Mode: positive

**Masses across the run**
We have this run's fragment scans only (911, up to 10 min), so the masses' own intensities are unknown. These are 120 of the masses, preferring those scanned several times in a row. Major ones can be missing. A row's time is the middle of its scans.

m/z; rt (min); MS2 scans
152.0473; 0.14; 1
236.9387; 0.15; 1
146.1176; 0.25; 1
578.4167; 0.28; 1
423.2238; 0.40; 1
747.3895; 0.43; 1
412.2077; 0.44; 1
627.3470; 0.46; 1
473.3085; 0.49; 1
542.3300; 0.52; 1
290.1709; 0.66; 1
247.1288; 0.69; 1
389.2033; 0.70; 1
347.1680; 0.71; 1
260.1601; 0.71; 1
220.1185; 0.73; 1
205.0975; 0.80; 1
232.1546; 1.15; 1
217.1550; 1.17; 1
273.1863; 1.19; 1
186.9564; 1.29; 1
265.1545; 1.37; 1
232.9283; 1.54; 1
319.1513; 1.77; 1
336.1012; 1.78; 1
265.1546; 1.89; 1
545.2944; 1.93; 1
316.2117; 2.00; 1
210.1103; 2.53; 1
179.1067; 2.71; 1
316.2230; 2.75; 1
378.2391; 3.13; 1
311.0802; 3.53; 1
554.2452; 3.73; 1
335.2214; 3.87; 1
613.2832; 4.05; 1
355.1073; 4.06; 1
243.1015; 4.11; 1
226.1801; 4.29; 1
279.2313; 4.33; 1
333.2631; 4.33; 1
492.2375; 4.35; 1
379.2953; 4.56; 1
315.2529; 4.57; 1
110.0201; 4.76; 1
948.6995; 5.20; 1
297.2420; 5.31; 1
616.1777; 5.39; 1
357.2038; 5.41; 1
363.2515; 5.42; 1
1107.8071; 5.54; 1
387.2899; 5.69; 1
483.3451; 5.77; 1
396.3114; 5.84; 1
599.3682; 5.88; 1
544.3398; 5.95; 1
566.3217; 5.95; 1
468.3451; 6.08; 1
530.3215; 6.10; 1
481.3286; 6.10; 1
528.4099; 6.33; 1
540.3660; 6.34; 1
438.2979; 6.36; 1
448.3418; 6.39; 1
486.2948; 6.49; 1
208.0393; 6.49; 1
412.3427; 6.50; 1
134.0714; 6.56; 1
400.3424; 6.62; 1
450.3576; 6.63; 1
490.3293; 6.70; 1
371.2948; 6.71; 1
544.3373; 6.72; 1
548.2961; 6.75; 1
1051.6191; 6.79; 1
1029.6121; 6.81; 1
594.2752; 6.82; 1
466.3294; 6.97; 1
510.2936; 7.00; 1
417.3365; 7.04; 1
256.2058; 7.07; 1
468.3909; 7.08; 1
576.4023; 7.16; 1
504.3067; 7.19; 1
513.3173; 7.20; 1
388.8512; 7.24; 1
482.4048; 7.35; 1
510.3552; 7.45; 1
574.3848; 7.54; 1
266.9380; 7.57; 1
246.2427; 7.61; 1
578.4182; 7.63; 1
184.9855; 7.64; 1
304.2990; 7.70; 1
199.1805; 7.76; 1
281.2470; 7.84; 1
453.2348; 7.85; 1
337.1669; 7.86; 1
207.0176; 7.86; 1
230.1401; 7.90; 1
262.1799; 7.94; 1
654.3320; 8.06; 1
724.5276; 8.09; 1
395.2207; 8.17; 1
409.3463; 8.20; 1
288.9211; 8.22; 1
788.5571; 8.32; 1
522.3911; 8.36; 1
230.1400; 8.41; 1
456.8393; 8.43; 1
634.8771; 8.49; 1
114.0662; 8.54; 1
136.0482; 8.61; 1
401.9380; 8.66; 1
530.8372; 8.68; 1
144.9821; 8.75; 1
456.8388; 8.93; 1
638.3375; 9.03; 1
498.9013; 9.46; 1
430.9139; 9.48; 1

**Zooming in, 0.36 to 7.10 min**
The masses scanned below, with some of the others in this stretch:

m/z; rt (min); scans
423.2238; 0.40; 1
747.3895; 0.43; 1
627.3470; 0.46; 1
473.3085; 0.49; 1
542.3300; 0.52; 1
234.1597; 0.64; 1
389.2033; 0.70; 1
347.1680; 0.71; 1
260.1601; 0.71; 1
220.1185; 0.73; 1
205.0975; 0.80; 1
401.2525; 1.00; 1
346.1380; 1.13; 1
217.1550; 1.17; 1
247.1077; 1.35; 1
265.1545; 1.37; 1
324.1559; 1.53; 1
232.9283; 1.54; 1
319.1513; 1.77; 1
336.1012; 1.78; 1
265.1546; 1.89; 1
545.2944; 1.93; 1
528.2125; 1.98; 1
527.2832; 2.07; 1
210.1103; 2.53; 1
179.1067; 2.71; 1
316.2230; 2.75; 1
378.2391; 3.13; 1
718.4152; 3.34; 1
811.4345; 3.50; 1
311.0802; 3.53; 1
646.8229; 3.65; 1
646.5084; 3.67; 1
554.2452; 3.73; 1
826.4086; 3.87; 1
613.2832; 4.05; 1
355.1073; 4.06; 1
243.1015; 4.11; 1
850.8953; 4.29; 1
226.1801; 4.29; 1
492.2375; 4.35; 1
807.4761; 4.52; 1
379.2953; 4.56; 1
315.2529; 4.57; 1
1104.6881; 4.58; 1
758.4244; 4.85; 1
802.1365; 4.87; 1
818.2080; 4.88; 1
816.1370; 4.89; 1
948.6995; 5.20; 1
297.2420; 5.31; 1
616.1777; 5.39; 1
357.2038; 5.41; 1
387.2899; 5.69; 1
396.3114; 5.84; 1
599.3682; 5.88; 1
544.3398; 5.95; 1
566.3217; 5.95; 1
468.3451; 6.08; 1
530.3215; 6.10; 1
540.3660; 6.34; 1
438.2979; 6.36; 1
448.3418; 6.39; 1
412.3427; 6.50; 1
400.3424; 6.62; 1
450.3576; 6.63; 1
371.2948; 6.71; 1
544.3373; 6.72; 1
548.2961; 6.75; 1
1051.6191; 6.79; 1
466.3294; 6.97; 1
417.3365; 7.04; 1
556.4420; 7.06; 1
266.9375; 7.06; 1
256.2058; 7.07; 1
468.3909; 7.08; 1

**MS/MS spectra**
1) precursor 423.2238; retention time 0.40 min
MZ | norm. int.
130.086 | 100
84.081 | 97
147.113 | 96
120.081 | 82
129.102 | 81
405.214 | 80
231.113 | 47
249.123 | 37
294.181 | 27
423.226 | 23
[M+H]+ of C20H30N4O6; a weak lead is glutamylphenylalanyllysine, NCCCCC(NC(=O)C(Cc1ccccc1)NC(=O)C(N)CCC(=O)O)C(=O)O or something close to it. Estimated probability 0.70.
Annotated peaks:
  423.226 = C20H31N4O6+ precursor
  405.214 = C20H29N4O5+ (loss of H2O)
  294.181 = C15H24N3O3+
  249.123 = C13H17N2O3+
  231.113 = C13H15N2O2+
  147.113 = C6H15N2O2+
  130.086 = C6H12NO2+
  129.102 = C6H13N2O+
  120.081 = C8H10N+
  84.081 = C5H10N+

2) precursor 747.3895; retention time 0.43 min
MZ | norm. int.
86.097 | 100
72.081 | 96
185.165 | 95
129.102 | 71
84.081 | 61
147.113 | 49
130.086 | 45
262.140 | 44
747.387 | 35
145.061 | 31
[M+H]+ of C31H54N8O13; a weak lead is CC(C)CC(NC(=O)C(N)C(C)C)C(=O)NC(CO)C(=O)NCC(=O)NC(CCC(=O)O)C(=O)NC(CC(=O)O)C(=O)NC(CCCCN)C(=O)O or something close to it. Estimated probability 0.52.
Annotated peaks:
  747.387 = C31H55N8O13+ precursor
  262.140 = C10H20N3O5+
  185.165 = C10H21N2O+
  147.113 = C6H15N2O2+
  145.061 = C5H9N2O3+
  130.086 = C6H12NO2+
  129.102 = C6H13N2O+
  86.097 = C5H12N+
  84.081 = C5H10N+
  72.081 = C4H10N+
Candidates for C31H54N8O13 [M+H]+, with the chance of each:
  CC(C)CC(NC(=O)C(N)C(C)C)C(=O)NC(CO)C(=O)NCC(=O)NC(CCC(=O)O)C(=O)NC(CC(=O)O)C(=O)NC(CCCCN)C(=O)O (0.33)
  something else (0.67)

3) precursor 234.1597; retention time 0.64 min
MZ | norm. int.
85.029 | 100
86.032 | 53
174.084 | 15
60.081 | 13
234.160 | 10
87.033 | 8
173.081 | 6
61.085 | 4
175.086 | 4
Low-mass fragments fit 60.081 C3H10N+.

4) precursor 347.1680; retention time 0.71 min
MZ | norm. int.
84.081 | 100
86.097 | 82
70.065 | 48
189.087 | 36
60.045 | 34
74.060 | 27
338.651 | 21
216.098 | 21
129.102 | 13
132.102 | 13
Low-mass fragments fit 132.102 C6H14NO2+, 129.102 C6H13N2O+, 86.097 C5H12N+, 84.081 C5H10N+, 74.060 C3H8NO+, 70.065 C4H8N+, 60.045 C2H6NO+.

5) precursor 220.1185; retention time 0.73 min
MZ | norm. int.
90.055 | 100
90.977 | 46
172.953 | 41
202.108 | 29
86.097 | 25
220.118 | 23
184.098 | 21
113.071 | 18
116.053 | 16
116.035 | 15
[M+H]+ of C9H17NO5, probably pantothenic acid, CC(C)(CO)C(O)C(=O)NCCC(=O)O. Estimated probability 0.81.
Annotated peaks:
  220.118 = C9H18NO5+ precursor
  202.108 = C9H16NO4+ (loss of H2O)
  184.098 = C9H14NO3+ (loss of 2 H2O)
  116.035 = C4H6NO3+
  90.055 = C3H8NO2+
  86.097 = C5H12N+
Candidates for C9H17NO5 [M+H]+, with the chance of each:
  pantothenic acid, CC(C)(CO)C(O)C(=O)NCCC(=O)O (0.81)
  something else (0.19)

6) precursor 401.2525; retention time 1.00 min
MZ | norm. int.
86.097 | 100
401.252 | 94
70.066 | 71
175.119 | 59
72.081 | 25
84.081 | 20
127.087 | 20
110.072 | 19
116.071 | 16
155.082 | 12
Ion formula probably C17H33N6O5+. Estimated probability 0.57.
Annotated peaks:
  401.252 = C17H33N6O5+ precursor
  175.119 = C6H15N4O2+
  155.082 = C7H11N2O2+
  127.087 = C6H11N2O+
  116.071 = C5H10NO2+
  110.072 = C5H8N3+
  86.097 = C5H12N+
  84.081 = C5H10N+
  72.081 = C4H10N+
  70.066 = C4H8N+

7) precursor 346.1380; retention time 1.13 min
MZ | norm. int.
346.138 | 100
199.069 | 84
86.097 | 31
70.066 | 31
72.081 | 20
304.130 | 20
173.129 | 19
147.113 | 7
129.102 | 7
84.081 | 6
C15H21N3NaO5+; most likely C15H21N3O5 as [M+Na]+. No structure assigned. This scan alone may not settle the call. Estimated probability 0.83.
Annotated peaks:
  346.138 = C15H21N3NaO5+ precursor
  304.130 = C15H18N3O4+
  199.069 = C6H12N2NaO4+
  173.129 = C8H17N2O2+
  147.113 = C6H15N2O2+
  129.102 = C6H13N2O+
  86.097 = C5H12N+
  84.081 = C5H10N+
  72.081 = C4H10N+
  70.066 = C4H8N+
Candidates for C15H21N3O5 [M+Na]+, with the chance of each:
  Ser-Ala-Phe, CC(NC(=O)C(N)CO)C(=O)NC(Cc1ccccc1)C(=O)O (0.11)
  Ala-Ser-Phe, CC(N)C(=O)NC(CO)C(=O)NC(Cc1ccccc1)C(=O)O (0.04)
  something else (0.85)

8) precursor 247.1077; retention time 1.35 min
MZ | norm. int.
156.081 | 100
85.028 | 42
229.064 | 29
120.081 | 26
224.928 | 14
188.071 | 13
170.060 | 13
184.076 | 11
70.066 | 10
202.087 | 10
Ion formula probably C13H15N2O3+. Estimated probability 0.88.
Annotated peaks:
  202.087 = C12H12NO2+ (loss of CH3NO)
  188.071 = C11H10NO2+ (loss of C2H5NO)
  184.076 = C12H10NO+ (loss of CH5NO2)
  170.060 = C11H8NO+ (loss of C2H7NO2)
  156.081 = C11H10N+ (loss of C2H5NO3)
  120.081 = C8H10N+
  85.028 = C4H5O2+
  70.066 = C4H8N+

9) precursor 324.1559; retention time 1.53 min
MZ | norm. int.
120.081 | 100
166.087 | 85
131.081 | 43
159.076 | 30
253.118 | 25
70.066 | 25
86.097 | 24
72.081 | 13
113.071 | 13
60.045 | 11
[M+H]+ of C15H21N3O5; probably Ala-Ser-Phe, CC(N)C(=O)NC(CO)C(=O)NC(Cc1ccccc1)C(=O)O or a near isomer. Estimated probability 0.75.
Annotated peaks:
  253.118 = C12H17N2O4+ (loss of C3H5NO)
  166.087 = C9H12NO2+
  159.076 = C6H11N2O3+
  131.081 = C5H11N2O2+
  120.081 = C8H10N+
  113.071 = C5H9N2O+
  86.097 = C5H12N+
  72.081 = C4H10N+
  70.066 = C4H8N+
  60.045 = C2H6NO+

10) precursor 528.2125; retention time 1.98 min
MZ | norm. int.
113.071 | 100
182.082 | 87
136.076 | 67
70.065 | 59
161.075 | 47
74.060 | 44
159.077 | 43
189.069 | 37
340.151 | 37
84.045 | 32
Ion formula probably C22H34N5O8S+. Estimated probability 0.76.
Annotated peaks:
  340.151 = C15H22N3O6+
  182.082 = C9H12NO3+
  161.075 = C6H13N2OS+
  159.077 = C6H11N2O3+
  136.076 = C8H10NO+
  113.071 = C5H9N2O+
  84.045 = C4H6NO+
  74.060 = C3H8NO+
  70.065 = C4H8N+
Candidates for C22H33N5O8S [M+H]+, with the chance of each:
  CSCCC(N)C(=O)NCC(=O)NC(C(=O)NC(Cc1ccc(O)cc1)C(=O)NCC(=O)O)C(C)O (in silico) (0.10)
  CSCCC(NC(=O)C(C)NC(=O)C(Cc1ccc(O)cc1)NC(=O)C(N)CO)C(=O)NCC(=O)O (0.03)
  CSCCC(NC(=O)C(NC(=O)CN)C(C)O)C(=O)NCC(=O)NC(Cc1ccc(O)cc1)C(=O)O (in silico) (0.03)
  something else (0.84)

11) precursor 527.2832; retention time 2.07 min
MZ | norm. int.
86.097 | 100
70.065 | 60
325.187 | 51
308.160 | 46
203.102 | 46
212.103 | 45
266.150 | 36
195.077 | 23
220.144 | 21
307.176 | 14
Ion formula probably C23H39N6O8+. Estimated probability 0.78.
Annotated peaks:
  308.160 = C15H22N3O4+
  266.150 = C13H20N3O3+
  220.144 = C12H18N3O+
  212.103 = C9H14N3O3+
  203.102 = C8H15N2O4+
  195.077 = C9H11N2O3+
  86.097 = C5H12N+
  70.065 = C4H8N+

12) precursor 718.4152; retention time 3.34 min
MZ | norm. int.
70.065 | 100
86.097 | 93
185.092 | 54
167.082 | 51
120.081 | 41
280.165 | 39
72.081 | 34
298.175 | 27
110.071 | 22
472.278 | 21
C35H56N7O9+; most likely C35H55N7O9 as [M+H]+. No structure assigned. Estimated probability 0.74.
Annotated peaks:
  472.278 = C21H38N5O7+
  280.165 = C14H22N3O3+
  185.092 = C8H13N2O3+
  167.082 = C8H11N2O2+
  120.081 = C8H10N+
  110.071 = C5H8N3+
  86.097 = C5H12N+
  72.081 = C4H10N+
  70.065 = C4H8N+

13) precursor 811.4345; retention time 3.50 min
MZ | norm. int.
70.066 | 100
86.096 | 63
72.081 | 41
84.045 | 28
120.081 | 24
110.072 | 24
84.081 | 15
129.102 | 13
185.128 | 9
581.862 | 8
C38H60N8NaO10+; most likely C38H60N8O10 as [M+Na]+. No structure assigned. This ion alone may not settle the call. Estimated probability 0.81.
Annotated peaks:
  185.128 = C9H17N2O2+
  129.102 = C6H13N2O+
  120.081 = C8H10N+
  110.072 = C5H8N3+
  86.096 = C5H12N+
  84.081 = C5H10N+
  84.045 = C4H6NO+
  72.081 = C4H10N+
  70.066 = C4H8N+

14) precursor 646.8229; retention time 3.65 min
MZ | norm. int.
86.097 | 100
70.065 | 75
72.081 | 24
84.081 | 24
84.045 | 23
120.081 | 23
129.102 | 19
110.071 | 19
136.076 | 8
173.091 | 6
Low-mass fragments fit 173.091 C7H13N2O3+, 136.076 C8H10NO+, 129.102 C6H13N2O+, 120.081 C8H10N+, 110.071 C5H8N3+, 86.097 C5H12N+, 84.081 C5H10N+, 84.045 C4H6NO+, 72.081 C4H10N+, 70.065 C4H8N+.

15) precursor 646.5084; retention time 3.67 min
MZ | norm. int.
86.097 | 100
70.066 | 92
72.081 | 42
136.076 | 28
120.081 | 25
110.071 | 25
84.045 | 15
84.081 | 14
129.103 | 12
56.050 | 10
Low-mass fragments fit 136.076 C8H10NO+, 129.103 C6H13N2O+, 120.081 C8H10N+, 110.071 C5H8N3+, 86.097 C5H12N+, 84.081 C5H10N+, 84.045 C4H6NO+, 72.081 C4H10N+, 70.066 C4H8N+, 56.050 C3H6N+.

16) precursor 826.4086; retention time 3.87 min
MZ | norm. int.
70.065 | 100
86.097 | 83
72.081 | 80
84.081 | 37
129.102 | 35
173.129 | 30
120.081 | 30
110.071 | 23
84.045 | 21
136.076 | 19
Low-mass fragments fit 173.129 C8H17N2O2+, 136.076 C8H10NO+, 129.102 C6H13N2O+, 120.081 C8H10N+, 110.071 C5H8N3+, 86.097 C5H12N+, 84.081 C5H10N+, 84.045 C4H6NO+, 72.081 C4H10N+, 70.065 C4H8N+.

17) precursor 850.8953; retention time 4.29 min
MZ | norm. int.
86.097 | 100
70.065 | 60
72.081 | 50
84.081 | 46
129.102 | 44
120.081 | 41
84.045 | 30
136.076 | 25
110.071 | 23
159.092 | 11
Low-mass fragments fit 159.092 C10H11N2+, 136.076 C8H10NO+, 129.102 C6H13N2O+, 120.081 C8H10N+, 110.071 C5H8N3+, 86.097 C5H12N+, 84.081 C5H10N+, 84.045 C4H6NO+, 72.081 C4H10N+, 70.065 C4H8N+.

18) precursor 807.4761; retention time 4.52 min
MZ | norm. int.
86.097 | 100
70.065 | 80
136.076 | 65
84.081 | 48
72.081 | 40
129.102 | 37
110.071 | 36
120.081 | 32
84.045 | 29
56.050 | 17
Low-mass fragments fit 136.076 C8H10NO+, 129.102 C6H13N2O+, 120.081 C8H10N+, 110.071 C5H8N3+, 86.097 C5H12N+, 84.081 C5H10N+, 84.045 C4H6NO+, 72.081 C4H10N+, 70.065 C4H8N+, 56.050 C3H6N+.

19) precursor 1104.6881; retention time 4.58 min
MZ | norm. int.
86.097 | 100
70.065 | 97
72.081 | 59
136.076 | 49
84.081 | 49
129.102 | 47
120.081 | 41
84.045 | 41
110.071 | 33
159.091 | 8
Ion formula probably C51H90N15O12+. Estimated probability 0.71.
Annotated peaks:
  159.091 = C10H11N2+
  136.076 = C8H10NO+
  129.102 = C6H13N2O+
  120.081 = C8H10N+
  110.071 = C5H8N3+
  86.097 = C5H12N+
  84.081 = C5H10N+
  84.045 = C4H6NO+
  72.081 = C4H10N+
  70.065 = C4H8N+

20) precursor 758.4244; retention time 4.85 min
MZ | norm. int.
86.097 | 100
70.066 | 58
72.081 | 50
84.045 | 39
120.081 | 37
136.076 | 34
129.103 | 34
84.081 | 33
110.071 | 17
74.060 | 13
Low-mass fragments fit 136.076 C8H10NO+, 129.103 C6H13N2O+, 120.081 C8H10N+, 110.071 C5H8N3+, 86.097 C5H12N+, 84.081 C5H10N+, 84.045 C4H6NO+, 74.060 C3H8NO+, 72.081 C4H10N+, 70.066 C4H8N+.

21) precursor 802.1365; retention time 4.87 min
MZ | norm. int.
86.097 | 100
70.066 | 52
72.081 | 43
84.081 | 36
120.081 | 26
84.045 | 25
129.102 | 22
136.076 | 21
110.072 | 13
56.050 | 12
Low-mass fragments fit 136.076 C8H10NO+, 129.102 C6H13N2O+, 120.081 C8H10N+, 110.072 C5H8N3+, 86.097 C5H12N+, 84.081 C5H10N+, 84.045 C4H6NO+, 72.081 C4H10N+, 70.066 C4H8N+, 56.050 C3H6N+.

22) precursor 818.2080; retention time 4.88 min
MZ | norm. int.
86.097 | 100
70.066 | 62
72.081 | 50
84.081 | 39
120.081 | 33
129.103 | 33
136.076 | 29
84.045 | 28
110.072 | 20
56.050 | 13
Low-mass fragments fit 136.076 C8H10NO+, 129.103 C6H13N2O+, 120.081 C8H10N+, 110.072 C5H8N3+, 86.097 C5H12N+, 84.081 C5H10N+, 84.045 C4H6NO+, 72.081 C4H10N+, 70.066 C4H8N+, 56.050 C3H6N+.

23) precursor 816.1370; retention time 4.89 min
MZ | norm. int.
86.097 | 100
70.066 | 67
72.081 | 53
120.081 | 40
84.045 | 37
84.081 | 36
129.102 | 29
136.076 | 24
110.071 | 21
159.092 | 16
Low-mass fragments fit 159.092 C10H11N2+, 136.076 C8H10NO+, 129.102 C6H13N2O+, 120.081 C8H10N+, 110.071 C5H8N3+, 86.097 C5H12N+, 84.081 C5H10N+, 84.045 C4H6NO+, 72.081 C4H10N+, 70.066 C4H8N+.

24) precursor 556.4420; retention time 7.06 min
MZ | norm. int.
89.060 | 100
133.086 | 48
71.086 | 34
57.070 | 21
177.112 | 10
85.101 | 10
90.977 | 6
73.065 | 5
[M+NH4]+ of C28H58O9; probably Octaethylene glycol monododecyl ether, CCCCCCCCCCCCOCCOCCOCCOCCOCCOCCOCCOCCO or a near isomer. Estimated probability 0.74.
Annotated peaks:
  177.112 = C8H17O4+
  133.086 = C6H13O3+
  89.060 = C4H9O2+
  85.101 = C6H13+
  73.065 = C4H9O+
  71.086 = C5H11+
  57.070 = C4H9+

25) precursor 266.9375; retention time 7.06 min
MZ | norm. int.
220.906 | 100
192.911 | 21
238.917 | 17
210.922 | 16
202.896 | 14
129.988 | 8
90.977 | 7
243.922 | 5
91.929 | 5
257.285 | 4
Reads as inorganic or metal-containing ion. Estimated probability 0.80.

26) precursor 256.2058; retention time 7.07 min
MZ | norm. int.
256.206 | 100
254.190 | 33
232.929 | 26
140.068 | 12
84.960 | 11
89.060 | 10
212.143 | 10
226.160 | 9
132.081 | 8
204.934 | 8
Ion formula probably C18H26N+. This scan alone may not settle the call.

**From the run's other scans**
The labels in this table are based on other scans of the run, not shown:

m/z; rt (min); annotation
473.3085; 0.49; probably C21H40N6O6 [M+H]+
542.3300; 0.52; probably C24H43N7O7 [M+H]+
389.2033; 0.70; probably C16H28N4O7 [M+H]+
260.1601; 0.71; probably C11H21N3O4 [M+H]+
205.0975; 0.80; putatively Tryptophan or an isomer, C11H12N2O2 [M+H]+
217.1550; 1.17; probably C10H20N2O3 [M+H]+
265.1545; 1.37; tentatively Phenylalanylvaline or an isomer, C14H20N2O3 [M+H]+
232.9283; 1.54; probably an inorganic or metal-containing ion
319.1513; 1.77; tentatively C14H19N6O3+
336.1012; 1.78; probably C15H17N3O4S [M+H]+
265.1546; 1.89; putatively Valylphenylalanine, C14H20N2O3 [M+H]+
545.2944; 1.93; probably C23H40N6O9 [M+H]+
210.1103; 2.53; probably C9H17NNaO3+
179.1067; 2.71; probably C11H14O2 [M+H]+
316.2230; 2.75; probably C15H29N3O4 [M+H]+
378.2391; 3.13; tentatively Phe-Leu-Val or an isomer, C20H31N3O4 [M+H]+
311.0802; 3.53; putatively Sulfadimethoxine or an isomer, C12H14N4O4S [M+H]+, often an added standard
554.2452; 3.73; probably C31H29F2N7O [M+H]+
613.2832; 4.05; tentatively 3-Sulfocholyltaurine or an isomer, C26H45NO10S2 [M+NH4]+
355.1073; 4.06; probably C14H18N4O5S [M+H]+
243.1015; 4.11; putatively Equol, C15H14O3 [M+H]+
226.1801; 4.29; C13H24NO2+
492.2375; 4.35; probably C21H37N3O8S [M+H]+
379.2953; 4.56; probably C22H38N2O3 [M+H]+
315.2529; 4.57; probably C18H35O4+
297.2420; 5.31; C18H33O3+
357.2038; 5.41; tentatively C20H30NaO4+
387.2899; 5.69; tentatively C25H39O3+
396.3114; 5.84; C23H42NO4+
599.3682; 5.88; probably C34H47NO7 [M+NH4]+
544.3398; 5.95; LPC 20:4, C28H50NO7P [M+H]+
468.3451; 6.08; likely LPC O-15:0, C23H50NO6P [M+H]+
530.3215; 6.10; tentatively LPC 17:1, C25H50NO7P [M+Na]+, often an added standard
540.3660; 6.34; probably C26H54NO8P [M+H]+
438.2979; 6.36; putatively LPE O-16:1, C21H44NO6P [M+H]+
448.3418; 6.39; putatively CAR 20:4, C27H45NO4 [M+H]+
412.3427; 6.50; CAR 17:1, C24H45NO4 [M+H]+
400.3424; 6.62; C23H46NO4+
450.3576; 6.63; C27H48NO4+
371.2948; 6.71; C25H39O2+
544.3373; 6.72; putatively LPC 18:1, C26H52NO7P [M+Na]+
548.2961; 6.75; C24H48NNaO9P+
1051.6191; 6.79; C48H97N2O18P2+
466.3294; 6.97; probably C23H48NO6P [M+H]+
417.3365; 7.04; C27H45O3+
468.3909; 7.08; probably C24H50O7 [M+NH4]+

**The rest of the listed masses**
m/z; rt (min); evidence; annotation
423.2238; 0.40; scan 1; tentatively glutamylphenylalanyllysine or an isomer, C20H30N4O6 [M+H]+
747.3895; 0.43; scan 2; tentatively CC(C)CC(NC(=O)C(N)C(C)C)C(=O)NC(CO)C(=O)NCC(=O)NC(CCC(=O)O)C(=O)NC(CC(=O)O)C(=O)NC(CCCCN)C(=O)O or an isomer, C31H54N8O13 [M+H]+
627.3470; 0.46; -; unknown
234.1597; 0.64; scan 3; unknown
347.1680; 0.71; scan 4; unknown
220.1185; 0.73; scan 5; likely pantothenic acid, C9H17NO5 [M+H]+
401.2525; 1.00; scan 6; tentatively C17H33N6O5+
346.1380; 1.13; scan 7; probably C15H21N3O5 [M+Na]+
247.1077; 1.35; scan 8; tentatively C13H15N2O3+
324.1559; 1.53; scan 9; likely Ala-Ser-Phe or an isomer, C15H21N3O5 [M+H]+
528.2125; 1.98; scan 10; tentatively C22H34N5O8S+
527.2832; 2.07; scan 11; tentatively C23H39N6O8+
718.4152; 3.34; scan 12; probably C35H55N7O9 [M+H]+
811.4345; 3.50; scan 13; probably C38H60N8O10 [M+Na]+
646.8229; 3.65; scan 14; unknown
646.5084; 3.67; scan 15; unknown
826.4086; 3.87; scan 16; unknown
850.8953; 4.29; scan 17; unknown
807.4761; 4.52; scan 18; unknown
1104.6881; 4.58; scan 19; tentatively C51H90N15O12+
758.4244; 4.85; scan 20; unknown
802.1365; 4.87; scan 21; unknown
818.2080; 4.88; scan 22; unknown
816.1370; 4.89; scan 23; unknown
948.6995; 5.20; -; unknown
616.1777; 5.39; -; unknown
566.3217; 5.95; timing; probably [M+Na]+ of the molecule that gives 544.3398 (LPC 20:4)
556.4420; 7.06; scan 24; likely Octaethylene glycol monododecyl ether or an isomer, C28H58O9 [M+NH4]+, usually a lab contaminant
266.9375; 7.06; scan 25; probably an inorganic or metal-containing ion
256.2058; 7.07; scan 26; tentatively C18H26N+

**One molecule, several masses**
- At 5.95 min, 2 masses probably come from one molecule, LPC 20:4 (C28H50NO7P): 544.3398 [M+H]+ and 566.3217 [M+Na]+.